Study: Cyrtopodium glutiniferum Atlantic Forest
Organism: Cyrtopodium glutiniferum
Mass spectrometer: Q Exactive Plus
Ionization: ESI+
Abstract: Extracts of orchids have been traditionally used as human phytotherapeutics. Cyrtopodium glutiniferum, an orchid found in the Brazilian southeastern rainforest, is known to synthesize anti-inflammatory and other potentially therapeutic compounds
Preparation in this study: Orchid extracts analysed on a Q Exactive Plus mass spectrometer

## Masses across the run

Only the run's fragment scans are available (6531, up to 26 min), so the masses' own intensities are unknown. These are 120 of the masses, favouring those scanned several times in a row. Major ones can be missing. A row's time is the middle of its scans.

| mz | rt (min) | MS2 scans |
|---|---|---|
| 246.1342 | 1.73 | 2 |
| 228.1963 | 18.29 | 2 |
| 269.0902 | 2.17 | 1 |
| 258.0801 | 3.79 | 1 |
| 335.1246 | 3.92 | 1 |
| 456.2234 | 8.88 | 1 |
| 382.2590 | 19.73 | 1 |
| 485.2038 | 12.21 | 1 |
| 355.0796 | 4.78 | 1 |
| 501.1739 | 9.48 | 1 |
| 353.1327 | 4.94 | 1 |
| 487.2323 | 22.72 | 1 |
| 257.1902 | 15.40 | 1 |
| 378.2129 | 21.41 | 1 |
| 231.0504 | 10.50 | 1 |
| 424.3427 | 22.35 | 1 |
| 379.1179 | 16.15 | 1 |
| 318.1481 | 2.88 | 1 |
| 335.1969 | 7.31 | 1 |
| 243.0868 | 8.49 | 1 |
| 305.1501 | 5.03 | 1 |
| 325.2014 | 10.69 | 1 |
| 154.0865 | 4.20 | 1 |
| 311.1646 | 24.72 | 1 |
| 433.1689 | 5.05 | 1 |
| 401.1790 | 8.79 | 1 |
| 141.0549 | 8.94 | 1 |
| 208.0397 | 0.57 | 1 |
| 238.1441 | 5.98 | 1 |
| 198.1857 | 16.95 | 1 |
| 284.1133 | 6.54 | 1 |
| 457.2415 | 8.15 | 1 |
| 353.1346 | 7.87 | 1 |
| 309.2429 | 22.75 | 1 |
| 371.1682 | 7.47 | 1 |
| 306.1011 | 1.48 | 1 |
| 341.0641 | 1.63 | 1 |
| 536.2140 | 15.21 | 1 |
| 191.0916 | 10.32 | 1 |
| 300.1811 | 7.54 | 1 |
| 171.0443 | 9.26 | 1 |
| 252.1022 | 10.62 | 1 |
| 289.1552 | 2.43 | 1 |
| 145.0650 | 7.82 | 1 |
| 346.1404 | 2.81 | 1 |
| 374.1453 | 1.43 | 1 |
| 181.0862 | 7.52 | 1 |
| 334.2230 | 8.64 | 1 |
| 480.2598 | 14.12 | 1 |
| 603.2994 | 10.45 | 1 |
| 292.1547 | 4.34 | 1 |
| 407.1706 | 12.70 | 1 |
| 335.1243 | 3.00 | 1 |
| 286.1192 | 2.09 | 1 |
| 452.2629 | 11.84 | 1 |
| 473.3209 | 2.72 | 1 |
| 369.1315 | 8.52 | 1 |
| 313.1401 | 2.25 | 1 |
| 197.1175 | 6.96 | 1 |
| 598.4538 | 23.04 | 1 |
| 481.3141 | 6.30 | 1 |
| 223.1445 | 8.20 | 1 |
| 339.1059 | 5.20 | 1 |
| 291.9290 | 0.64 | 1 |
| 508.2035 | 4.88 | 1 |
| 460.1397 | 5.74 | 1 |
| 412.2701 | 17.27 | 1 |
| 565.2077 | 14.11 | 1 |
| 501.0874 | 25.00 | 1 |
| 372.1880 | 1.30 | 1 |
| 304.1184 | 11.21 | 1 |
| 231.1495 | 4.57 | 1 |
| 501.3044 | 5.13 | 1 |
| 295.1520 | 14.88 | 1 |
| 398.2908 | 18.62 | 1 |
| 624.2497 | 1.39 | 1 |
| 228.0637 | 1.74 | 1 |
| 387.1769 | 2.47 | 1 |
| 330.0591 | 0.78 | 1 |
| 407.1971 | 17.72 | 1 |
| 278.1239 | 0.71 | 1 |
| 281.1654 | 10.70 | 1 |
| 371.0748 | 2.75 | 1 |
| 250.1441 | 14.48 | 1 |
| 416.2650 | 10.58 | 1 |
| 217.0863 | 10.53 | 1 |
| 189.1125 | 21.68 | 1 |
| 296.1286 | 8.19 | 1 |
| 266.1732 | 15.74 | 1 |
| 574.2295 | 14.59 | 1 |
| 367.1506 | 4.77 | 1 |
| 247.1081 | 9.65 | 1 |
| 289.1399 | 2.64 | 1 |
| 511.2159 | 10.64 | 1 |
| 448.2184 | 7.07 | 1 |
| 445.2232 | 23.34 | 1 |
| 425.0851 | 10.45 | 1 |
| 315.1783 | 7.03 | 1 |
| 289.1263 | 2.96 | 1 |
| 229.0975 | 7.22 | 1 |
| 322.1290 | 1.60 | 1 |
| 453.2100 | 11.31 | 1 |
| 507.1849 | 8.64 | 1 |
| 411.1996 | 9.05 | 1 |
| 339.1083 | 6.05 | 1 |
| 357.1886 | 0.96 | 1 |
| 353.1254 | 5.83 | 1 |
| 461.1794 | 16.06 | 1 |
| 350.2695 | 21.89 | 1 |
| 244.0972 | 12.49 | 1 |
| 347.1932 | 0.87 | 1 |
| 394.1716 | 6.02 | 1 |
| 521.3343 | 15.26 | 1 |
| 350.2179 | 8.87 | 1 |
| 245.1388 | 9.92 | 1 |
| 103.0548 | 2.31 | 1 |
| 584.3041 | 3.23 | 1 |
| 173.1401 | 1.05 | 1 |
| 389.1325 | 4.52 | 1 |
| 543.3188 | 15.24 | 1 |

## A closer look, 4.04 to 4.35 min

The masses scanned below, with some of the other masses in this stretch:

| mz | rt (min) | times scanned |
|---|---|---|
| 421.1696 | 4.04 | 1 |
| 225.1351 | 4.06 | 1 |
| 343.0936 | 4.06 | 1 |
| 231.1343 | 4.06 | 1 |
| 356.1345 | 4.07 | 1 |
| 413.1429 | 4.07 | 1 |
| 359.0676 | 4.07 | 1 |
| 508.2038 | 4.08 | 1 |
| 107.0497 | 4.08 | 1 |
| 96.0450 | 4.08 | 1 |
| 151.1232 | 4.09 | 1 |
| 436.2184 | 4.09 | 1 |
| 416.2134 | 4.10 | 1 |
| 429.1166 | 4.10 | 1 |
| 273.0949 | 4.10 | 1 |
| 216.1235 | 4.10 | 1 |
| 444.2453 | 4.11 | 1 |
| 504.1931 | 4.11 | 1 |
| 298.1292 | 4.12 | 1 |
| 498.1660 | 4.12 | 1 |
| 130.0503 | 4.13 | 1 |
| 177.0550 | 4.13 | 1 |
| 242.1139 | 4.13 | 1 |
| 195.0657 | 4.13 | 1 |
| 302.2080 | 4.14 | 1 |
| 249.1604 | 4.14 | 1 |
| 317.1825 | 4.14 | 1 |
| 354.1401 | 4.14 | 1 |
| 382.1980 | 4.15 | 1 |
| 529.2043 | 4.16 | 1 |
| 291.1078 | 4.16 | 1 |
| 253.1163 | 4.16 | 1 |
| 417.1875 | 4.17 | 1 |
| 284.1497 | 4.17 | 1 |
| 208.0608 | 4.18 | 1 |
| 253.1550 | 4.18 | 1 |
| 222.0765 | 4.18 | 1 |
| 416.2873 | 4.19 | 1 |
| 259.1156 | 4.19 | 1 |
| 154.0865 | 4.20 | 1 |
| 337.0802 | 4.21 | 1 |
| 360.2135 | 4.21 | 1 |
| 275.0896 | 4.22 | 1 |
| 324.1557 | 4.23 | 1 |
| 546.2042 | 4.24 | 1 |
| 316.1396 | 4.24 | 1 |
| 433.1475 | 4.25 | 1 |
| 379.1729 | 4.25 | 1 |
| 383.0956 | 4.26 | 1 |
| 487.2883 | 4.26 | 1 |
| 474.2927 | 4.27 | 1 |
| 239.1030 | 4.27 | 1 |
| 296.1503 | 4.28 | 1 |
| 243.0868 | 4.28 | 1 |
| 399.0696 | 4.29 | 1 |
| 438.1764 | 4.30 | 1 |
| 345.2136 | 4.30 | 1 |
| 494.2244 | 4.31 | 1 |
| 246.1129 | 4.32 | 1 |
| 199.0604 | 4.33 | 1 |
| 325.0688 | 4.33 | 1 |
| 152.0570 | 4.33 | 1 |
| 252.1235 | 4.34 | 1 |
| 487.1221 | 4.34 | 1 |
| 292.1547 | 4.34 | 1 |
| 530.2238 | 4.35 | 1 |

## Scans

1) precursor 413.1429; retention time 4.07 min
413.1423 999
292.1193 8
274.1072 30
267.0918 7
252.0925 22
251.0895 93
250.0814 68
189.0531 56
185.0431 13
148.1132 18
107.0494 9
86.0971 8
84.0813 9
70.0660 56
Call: Losses from the precursor: C6H10O5 to 251.0895. By mass alone: 148.1132 C10H14N+, 107.0494 C7H7O+, 86.0971 C5H12N+, 84.0813 C5H10N+.

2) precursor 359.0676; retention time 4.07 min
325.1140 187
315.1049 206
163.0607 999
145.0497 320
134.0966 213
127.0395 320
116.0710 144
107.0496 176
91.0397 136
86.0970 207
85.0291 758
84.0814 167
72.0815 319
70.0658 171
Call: By mass alone: 127.0395 C6H7O3+, 116.0710 C5H10NO2+, 107.0496 C7H7O+, 91.0397 C3H7O3+, 86.0970 C5H12N+, 85.0291 C4H5O2+, 84.0814 C5H10N+, 72.0815 C4H10N+, 70.0658 C4H8N+. Possible markers: 86.0970 (leucine or isoleucine immonium), 84.0814 (lysine or pipecolate immonium), 70.0658 (proline immonium).

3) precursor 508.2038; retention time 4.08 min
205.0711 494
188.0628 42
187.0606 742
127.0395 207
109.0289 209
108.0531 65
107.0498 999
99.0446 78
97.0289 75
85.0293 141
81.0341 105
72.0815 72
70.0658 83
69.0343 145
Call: Likely formula C21H30O13 ([M+NH4]+, ion C21H34NO13+). Confidence 0.99.
Peaks:
205.0711: C8H13O6+
187.0606: C8H11O5+
127.0395: C6H7O3+
109.0289: C6H5O2+
107.0498: C7H7O+
99.0446: C5H7O2+
97.0289: C5H5O2+
85.0293: C4H5O2+
81.0341: C5H5O+
69.0343: C4H5O+

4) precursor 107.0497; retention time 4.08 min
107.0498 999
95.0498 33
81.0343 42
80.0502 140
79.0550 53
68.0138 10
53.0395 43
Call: Composition C7H7O+; not identified further. Confidence 0.98.
Peaks:
107.0498: C7H7O+ (precursor)
81.0343: C5H5O+ (loss of C2H2)
79.0550: C6H7+ (loss of CO)
53.0395: C4H5+ (loss of C3H2O)

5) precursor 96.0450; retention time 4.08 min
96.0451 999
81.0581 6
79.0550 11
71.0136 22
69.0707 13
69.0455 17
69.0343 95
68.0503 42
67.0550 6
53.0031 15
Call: Losses from the precursor: HCN to 69.0343, CO to 68.0503.

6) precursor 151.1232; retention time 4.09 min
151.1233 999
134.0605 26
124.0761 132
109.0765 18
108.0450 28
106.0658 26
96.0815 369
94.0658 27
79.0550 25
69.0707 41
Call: Composition C9H15N2+; not identified further. Confidence 0.98.
Peaks:
151.1233: C9H15N2+ (precursor)
109.0765: C6H9N2+ (loss of C3H6)
106.0658: C7H8N+ (loss of C2H7N)
96.0815: C6H10N+ (loss of C3H5N)
94.0658: C6H8N+ (loss of C3H7N)
79.0550: C6H7+ (loss of C3H8N2)
69.0707: C5H9+ (loss of C4H6N2)

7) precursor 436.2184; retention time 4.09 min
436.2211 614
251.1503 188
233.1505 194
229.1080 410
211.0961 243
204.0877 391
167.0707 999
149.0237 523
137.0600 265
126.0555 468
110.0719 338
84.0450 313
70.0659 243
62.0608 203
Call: Best ion formula, uncertain: C19H34NO10+. This spectrum alone may not be enough to confirm it. Confidence 0.52.
Peaks:
436.2211: C19H34NO10+ (precursor)
251.1503: C11H23O6+
229.1080: C11H17O5+
204.0877: C8H14NO5+
167.0707: C9H11O3+
149.0237: C8H5O3+
137.0600: C8H9O2+

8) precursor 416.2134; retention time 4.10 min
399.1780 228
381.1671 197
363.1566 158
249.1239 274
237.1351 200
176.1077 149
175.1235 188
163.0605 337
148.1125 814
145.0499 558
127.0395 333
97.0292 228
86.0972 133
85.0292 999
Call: Composition C16H34NO11+; not identified further. Confidence 0.99.
Peaks:
237.1351: C10H21O6+
176.1077: C11H14NO+
163.0605: C6H11O5+
145.0499: C6H9O4+
127.0395: C6H7O3+
97.0292: C5H5O2+
85.0292: C4H5O2+

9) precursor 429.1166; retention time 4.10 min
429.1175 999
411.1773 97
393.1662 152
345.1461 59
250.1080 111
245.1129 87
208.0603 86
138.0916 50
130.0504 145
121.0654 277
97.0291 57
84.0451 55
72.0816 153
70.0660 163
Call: By mass alone: 138.0916 C8H12NO+, 130.0504 C5H8NO3+, 121.0654 C8H9O+, 97.0291 C5H5O2+, 84.0451 C4H6NO+, 72.0816 C4H10N+. Possible markers: 84.0451 (glutamate or glutamine fragment).

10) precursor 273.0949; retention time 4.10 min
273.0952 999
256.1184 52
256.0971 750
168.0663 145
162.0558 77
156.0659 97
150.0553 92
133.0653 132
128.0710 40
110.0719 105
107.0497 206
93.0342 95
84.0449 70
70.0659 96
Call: By mass alone: 168.0663 C8H10NO3+, 156.0659 C7H10NO3+, 150.0553 C8H8NO2+, 128.0710 C6H10NO2+, 110.0719 C5H8N3+, 107.0497 C7H7O+, 93.0342 C6H5O+, 84.0449 C4H6NO+, 70.0659 C4H8N+.

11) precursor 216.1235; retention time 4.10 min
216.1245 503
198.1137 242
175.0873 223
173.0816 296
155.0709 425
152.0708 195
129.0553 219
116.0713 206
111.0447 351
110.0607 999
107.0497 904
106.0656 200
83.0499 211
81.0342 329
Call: Composition C10H18NO4+; not identified further. Confidence 0.99.
Peaks:
216.1245: C10H18NO4+ (precursor)
198.1137: C10H16NO3+ (loss of H2O)
173.0816: C8H13O4+ (loss of C2H5N)
155.0709: C8H11O3+ (loss of C2H7NO)
152.0708: C8H10NO2+
129.0553: C6H9O3+ (loss of C4H9NO)
116.0713: C5H10NO2+
111.0447: C6H7O2+
110.0607: C6H8NO+
107.0497: C7H7O+
106.0656: C7H8N+
83.0499: C5H7O+
81.0342: C5H5O+

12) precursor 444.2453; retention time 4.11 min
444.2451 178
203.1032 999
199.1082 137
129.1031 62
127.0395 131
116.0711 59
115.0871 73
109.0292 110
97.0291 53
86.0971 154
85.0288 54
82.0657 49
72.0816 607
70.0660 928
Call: By mass alone: 129.1031 C6H13N2O+, 127.0395 C6H7O3+, 116.0711 C5H10NO2+, 115.0871 C5H11N2O+, 109.0292 C6H5O2+, 97.0291 C5H5O2+, 86.0971 C5H12N+, 85.0288 C4H5O2+, 72.0816 C4H10N+. Possible markers: 86.0971 (leucine or isoleucine immonium).

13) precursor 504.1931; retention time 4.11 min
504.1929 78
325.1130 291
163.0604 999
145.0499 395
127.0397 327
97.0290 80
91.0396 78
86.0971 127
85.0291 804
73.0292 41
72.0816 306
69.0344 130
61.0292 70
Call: Best ion formula, uncertain: C18H34NO15+. Confidence 0.79.
Peaks:
504.1929: C18H34NO15+ (precursor)
163.0604: C6H11O5+
145.0499: C6H9O4+
127.0397: C6H7O3+
97.0290: C5H5O2+
91.0396: C3H7O3+
85.0291: C4H5O2+
73.0292: C3H5O2+
69.0344: C4H5O+
61.0292: C2H5O2+

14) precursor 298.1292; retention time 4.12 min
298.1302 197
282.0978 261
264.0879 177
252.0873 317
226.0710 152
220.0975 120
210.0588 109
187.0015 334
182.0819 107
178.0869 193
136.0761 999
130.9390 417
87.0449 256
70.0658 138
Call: Composition C14H20NO6+; not identified further. Confidence 0.98.
Peaks:
298.1302: C14H20NO6+ (precursor)
282.0978: C13H16NO6+ (loss of CH4)
264.0879: C13H14NO5+
252.0873: C12H14NO5+ (loss of C2H6O)
220.0975: C12H14NO3+ (loss of C2H6O3)
182.0819: C9H12NO3+
178.0869: C10H12NO2+
136.0761: C8H10NO+
87.0449: C4H7O2+
70.0658: C4H8N+
Ranked candidates for C14H19NO6 [M+H]+:
COc1ccc(C=NC2C(O)OC(CO)C(O)C2O)cc1, p=0.11
something else, p=0.89

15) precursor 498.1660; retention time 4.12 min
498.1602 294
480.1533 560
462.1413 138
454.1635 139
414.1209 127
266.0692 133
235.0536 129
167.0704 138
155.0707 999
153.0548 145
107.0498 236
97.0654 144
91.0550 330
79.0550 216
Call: By mass alone: 155.0707 C8H11O3+, 107.0498 C7H7O+, 97.0654 C6H9O+, 91.0550 C7H7+, 79.0550 C6H7+. Possible markers: 91.0550 (benzyl or tropylium).

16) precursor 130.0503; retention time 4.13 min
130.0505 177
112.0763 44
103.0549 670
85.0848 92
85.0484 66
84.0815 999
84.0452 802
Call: Likely formula C5H7NO3 ([M+H]+, ion C5H8NO3+). Some main peaks are unassigned, so the spectrum may be mixed.

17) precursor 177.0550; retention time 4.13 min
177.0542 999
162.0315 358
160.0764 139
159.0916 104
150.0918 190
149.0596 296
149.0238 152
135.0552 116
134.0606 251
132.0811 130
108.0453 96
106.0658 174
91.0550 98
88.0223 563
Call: Best ion formula, uncertain: C10H9O3+.

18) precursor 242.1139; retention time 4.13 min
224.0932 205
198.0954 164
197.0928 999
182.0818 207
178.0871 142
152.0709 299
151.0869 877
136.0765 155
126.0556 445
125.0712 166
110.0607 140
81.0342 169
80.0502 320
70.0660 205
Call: Best ion formula, uncertain: C10H16N3O4+. Confidence 0.65.
Peaks:
197.0928: C9H13N2O3+ (loss of CH3NO)
182.0818: C9H12NO3+ (loss of CH4N2O)
152.0709: C8H10NO2+ (loss of C2H6N2O2)
151.0869: C8H11N2O+ (loss of C2H5NO3)
136.0765: C8H10NO+
126.0556: C6H8NO2+
125.0712: C6H9N2O+
110.0607: C6H8NO+
81.0342: C5H5O+
80.0502: C5H6N+
70.0660: C4H8N+

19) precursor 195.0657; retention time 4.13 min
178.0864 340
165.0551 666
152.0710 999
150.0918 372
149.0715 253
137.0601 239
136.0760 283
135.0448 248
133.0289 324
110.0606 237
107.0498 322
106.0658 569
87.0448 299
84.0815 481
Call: Losses from the precursor: CH2O to 165.0551, C2H4O2 to 135.0448. By mass alone: 107.0498 C7H7O+, 87.0448 C4H7O2+.

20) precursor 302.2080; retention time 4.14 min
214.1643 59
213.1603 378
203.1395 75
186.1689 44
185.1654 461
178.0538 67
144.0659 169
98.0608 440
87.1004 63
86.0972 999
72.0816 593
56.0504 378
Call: Tentatively Ile-Val-Ala, CCC(C)C(N)C(=O)NC(C(=O)NC(C)C(=O)O)C(C)C or a related isomer (C14H27N3O4, [M+H]+). Confidence 0.50.
Peaks:
213.1603: C11H21N2O2+ (loss of C3H7NO2)
203.1395: C9H19N2O3+ (loss of C5H9NO)
185.1654: C10H21N2O+
144.0659: C6H10NO3+
98.0608: C5H8NO+
86.0972: C5H12N+
72.0816: C4H10N+
56.0504: C3H6N+
Ranked candidates for C14H27N3O4 [M+H]+:
Ile-Val-Ala, CCC(C)C(N)C(=O)NC(C(=O)NC(C)C(=O)O)C(C)C, p=0.16
Val-Ile-Ala, CCC(C)C(NC(=O)C(N)C(C)C)C(=O)NC(C)C(=O)O, p=0.04
Leu-Val-Ala, CC(C)CC(N)C(=O)NC(C(=O)NC(C)C(=O)O)C(C)C, p=0.03
something else, p=0.77

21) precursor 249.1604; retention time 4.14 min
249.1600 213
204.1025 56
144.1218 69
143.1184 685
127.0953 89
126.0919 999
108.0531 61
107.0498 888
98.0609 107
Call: Likely formula C14H20N2O2 ([M+H]+, ion C14H21N2O2+). Confidence 0.87.
Peaks:
249.1600: C14H21N2O2+ (precursor)
204.1025: C12H14NO2+ (loss of C2H7N)
143.1184: C7H15N2O+
126.0919: C7H12NO+
107.0498: C7H7O+
98.0609: C5H8NO+

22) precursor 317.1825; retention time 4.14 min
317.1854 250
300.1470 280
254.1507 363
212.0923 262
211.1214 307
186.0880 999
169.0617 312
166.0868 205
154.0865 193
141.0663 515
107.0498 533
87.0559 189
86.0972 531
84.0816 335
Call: Likely formula C13H24N4O5 ([M+H]+, ion C13H25N4O5+). Confidence 0.96.
Peaks:
317.1854: C13H25N4O5+ (precursor)
254.1507: C12H20N3O3+ (loss of CH5NO2)
212.0923: C10H14NO4+
211.1214: C11H17NO3+•
186.0880: C7H12N3O3+
169.0617: C7H9N2O3+
166.0868: C9H12NO2+
154.0865: C8H12NO2+
141.0663: C6H9N2O2+
107.0498: C7H7O+
87.0559: C3H7N2O+
86.0972: C5H12N+
84.0816: C5H10N+
Ranked candidates for C13H24N4O5 [M+H]+:
Ala-Asn-Ile, CCC(C)C(NC(=O)C(CC(N)=O)NC(=O)C(C)N)C(=O)O, p=0.12
something else, p=0.88

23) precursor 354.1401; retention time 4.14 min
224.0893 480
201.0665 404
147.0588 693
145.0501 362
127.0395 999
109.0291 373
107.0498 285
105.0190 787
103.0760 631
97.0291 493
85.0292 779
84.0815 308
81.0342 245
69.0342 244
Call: Composition C13H24NO10+; not identified further. Confidence 0.97.
Peaks:
145.0501: C6H9O4+
127.0395: C6H7O3+
109.0291: C6H5O2+
107.0498: C7H7O+
105.0190: C3H5O4+
103.0760: C5H11O2+
97.0291: C5H5O2+
85.0292: C4H5O2+
81.0342: C5H5O+
69.0342: C4H5O+

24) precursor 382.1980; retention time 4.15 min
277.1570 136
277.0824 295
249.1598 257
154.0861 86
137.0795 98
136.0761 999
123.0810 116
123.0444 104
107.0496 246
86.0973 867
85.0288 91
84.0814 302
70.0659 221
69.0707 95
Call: By mass alone: 136.0761 C8H10NO+, 123.0810 C8H11O+, 123.0444 C7H7O2+, 107.0496 C7H7O+, 86.0973 C5H12N+, 85.0288 C4H5O2+, 84.0814 C5H10N+, 70.0659 C4H8N+. Possible markers: 136.0761 (tyrosine immonium), 86.0973 (leucine or isoleucine immonium), 84.0814 (lysine or pipecolate immonium). Candidate ion formulas, none certain: C18H28N3O6+ 0.37.

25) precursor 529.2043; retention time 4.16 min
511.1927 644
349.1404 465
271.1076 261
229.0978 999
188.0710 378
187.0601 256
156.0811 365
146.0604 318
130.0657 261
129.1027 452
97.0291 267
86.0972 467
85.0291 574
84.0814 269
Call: Likely formula C23H32N2O12 ([M+H]+, ion C23H33N2O12+). Confidence 0.97.
Peaks:
349.1404: C17H21N2O6+
229.0978: C13H13N2O2+
188.0710: C11H10NO2+
187.0601: C8H11O5+
156.0811: C11H10N+
146.0604: C9H8NO+
130.0657: C9H8N+
129.1027: C6H13N2O+
97.0291: C5H5O2+
86.0972: C5H12N+
85.0291: C4H5O2+
84.0814: C5H10N+

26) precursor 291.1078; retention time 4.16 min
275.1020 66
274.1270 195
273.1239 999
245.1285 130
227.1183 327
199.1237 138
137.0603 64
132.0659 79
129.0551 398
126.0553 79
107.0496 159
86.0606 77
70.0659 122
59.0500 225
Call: Losses from the precursor: C6H10O5 to 129.0551. By mass alone: 137.0603 C8H9O2+, 132.0659 C5H10NO3+, 129.0551 C6H9O3+, 126.0553 C6H8NO2+, 107.0496 C7H7O+, 86.0606 C4H8NO+, 70.0659 C4H8N+.

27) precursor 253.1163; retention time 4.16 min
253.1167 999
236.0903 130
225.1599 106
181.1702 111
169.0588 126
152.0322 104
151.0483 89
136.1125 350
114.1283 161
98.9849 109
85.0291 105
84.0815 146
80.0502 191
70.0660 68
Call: Likely formula C10H18N2O4 ([M+Na]+, ion C10H18N2NaO4+). Another ion of the same compound would help confirm this. Confidence 0.72.
Peaks:
253.1167: C10H18N2NaO4+ (precursor)
236.0903: C10H15NNaO4+ (loss of NH3)
169.0588: C5H10N2NaO3+ (loss of C5H8O)
152.0322: C5H7NNaO3+
151.0483: C5H8N2NaO2+
136.1125: C9H14N+
114.1283: C7H16N+
85.0291: C4H5O2+
84.0815: C5H10N+
80.0502: C5H6N+
70.0660: C4H8N+

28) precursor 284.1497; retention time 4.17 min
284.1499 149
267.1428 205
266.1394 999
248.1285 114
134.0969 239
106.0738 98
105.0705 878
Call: Likely formula C14H21NO5 ([M+H]+, ion C14H22NO5+). Confidence 1.00.
Peaks:
284.1499: C14H22NO5+ (precursor)
266.1394: C14H20NO4+ (loss of H2O)
248.1285: C14H18NO3+ (loss of 2 H2O)
134.0969: C9H12N+
105.0705: C8H9+
Ranked candidates for C14H21NO5 [M+H]+:
3,4,5,6-tetrahydroxy-2-(2-phenylethylamino)hexanal, O=CC(NCCc1ccccc1)C(O)C(O)C(O)CO, p=0.14
OCC1OC(O)(CNCCc2ccccc2)C(O)C1O (in silico), p=0.05
OC1COC(O)(CNCCc2ccccc2)C(O)C1O (in silico), p=0.05
OCC1(O)OC(CNCCc2ccccc2)C(O)C1O, p=0.03
something else, p=0.73

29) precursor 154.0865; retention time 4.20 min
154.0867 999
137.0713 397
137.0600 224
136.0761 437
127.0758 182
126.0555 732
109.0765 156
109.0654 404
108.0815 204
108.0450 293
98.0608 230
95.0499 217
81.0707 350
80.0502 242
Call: Composition C8H12NO2+; not identified further. Confidence 0.98.
Peaks:
154.0867: C8H12NO2+ (precursor)
137.0600: C8H9O2+ (loss of NH3)
136.0761: C8H10NO+ (loss of H2O)
127.0758: C7H11O2+ (loss of HCN)
126.0555: C6H8NO2+ (loss of C2H4)
109.0654: C7H9O+ (loss of CH3NO)
108.0815: C7H10N+ (loss of CH2O2)
108.0450: C6H6NO+ (loss of C2H6O)
98.0608: C5H8NO+ (loss of C3H4O)
95.0499: C6H7O+ (loss of C2H5NO)
81.0707: C6H9+ (loss of C2H3NO2)
80.0502: C5H6N+ (loss of C3H6O2)

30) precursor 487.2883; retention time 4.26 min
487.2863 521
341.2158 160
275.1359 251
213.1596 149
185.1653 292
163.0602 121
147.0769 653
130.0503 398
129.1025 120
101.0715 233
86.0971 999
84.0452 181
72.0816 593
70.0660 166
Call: By mass alone: 147.0769 C5H11N2O3+, 130.0503 C5H8NO3+, 129.1025 C6H13N2O+, 101.0715 C4H9N2O+, 86.0971 C5H12N+, 84.0452 C4H6NO+, 72.0816 C4H10N+. Possible markers: 86.0971 (leucine or isoleucine immonium), 84.0452 (glutamate or glutamine fragment). Candidate ion formulas, none certain: C21H39N6O7+ 0.20.

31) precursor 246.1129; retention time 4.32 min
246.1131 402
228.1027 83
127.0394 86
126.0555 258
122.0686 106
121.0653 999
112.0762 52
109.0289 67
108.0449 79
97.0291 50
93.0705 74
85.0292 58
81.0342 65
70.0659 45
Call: Composition C14H16NO3+; not identified further. Confidence 1.00.
Peaks:
246.1131: C14H16NO3+ (precursor)
228.1027: C14H14NO2+ (loss of H2O)
127.0394: C6H7O3+
126.0555: C6H8NO2+
121.0653: C8H9O+
112.0762: C6H10NO+
109.0289: C6H5O2+
108.0449: C6H6NO+
97.0291: C5H5O2+
93.0705: C7H9+
85.0292: C4H5O2+
81.0342: C5H5O+
70.0659: C4H8N+

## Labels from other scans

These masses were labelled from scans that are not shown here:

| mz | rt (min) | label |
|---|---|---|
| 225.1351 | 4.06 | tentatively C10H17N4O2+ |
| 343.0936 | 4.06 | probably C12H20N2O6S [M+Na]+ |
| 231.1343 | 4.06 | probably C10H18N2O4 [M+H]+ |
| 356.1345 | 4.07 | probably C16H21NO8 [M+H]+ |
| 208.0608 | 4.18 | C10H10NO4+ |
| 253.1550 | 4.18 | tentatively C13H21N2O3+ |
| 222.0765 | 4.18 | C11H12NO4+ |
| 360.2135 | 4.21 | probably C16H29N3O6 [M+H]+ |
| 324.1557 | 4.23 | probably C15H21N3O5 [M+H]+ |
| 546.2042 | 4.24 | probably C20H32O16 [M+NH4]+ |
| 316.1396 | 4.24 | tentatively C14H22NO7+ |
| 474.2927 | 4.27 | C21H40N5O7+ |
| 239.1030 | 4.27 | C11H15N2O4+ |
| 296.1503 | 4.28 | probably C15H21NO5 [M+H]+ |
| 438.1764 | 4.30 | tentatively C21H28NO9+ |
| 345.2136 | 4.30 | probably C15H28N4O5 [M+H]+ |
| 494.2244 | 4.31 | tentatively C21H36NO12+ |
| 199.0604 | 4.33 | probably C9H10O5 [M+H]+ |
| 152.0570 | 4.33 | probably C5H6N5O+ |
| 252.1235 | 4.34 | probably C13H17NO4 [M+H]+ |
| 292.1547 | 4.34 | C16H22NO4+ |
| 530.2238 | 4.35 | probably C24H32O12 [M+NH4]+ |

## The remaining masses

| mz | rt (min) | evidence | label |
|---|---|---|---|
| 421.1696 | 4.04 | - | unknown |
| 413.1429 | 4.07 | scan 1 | unknown |
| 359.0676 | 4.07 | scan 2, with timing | probably [M+K]+ of the molecule that gives 343.0936 (C12H20N2O6S) |
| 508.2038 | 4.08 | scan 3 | probably C21H30O13 [M+NH4]+ |
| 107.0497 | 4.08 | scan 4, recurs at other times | C7H7O+ (perhaps background, or a peak's tail) |
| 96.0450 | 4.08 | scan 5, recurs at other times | unknown (perhaps background, or a peak's tail) |
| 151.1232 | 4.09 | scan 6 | C9H15N2+ |
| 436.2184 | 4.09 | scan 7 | tentatively C19H34NO10+ |
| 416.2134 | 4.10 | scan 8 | C16H34NO11+ |
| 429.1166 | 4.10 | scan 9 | unknown |
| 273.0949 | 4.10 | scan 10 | unknown |
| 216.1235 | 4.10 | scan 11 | C10H18NO4+ |
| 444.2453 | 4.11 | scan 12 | unknown |
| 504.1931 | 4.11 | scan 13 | tentatively C18H34NO15+ |
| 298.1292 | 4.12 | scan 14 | C14H20NO6+ |
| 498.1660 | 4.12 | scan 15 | unknown |
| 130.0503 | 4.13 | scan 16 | probably C5H7NO3 [M+H]+ (the spectrum may be mixed) |
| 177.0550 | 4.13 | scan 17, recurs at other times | tentatively C10H9O3+ (perhaps background, or a peak's tail) |
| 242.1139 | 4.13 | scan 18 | tentatively C10H16N3O4+ |
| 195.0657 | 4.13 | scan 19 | unknown |
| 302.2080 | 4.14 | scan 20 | tentatively Ile-Val-Ala or an isomer, C14H27N3O4 [M+H]+ |
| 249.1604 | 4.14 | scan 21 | probably C14H20N2O2 [M+H]+ |
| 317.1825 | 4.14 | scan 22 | probably C13H24N4O5 [M+H]+ |
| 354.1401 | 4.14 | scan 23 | C13H24NO10+ |
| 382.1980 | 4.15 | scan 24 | unknown |
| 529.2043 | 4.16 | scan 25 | probably C23H32N2O12 [M+H]+ |
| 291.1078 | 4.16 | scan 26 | unknown |
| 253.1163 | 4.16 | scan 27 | probably C10H18N2O4 [M+Na]+ |
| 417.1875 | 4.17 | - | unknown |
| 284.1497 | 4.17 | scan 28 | probably C14H21NO5 [M+H]+ |
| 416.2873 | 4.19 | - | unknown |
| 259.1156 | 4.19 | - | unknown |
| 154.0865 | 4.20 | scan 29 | C8H12NO2+ |
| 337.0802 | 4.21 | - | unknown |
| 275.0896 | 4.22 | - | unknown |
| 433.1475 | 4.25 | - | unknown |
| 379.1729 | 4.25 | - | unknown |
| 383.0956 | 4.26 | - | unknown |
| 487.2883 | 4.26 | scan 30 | unknown |
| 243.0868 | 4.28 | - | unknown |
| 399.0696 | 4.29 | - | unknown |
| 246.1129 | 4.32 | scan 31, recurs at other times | C14H16NO3+ (perhaps background, or a peak's tail) |
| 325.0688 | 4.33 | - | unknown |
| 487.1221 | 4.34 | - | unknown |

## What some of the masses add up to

- At 4.06 min, 2 masses probably come from one molecule, C12H20N2O6S: 343.0936 [M+Na]+ and 359.0676 [M+K]+.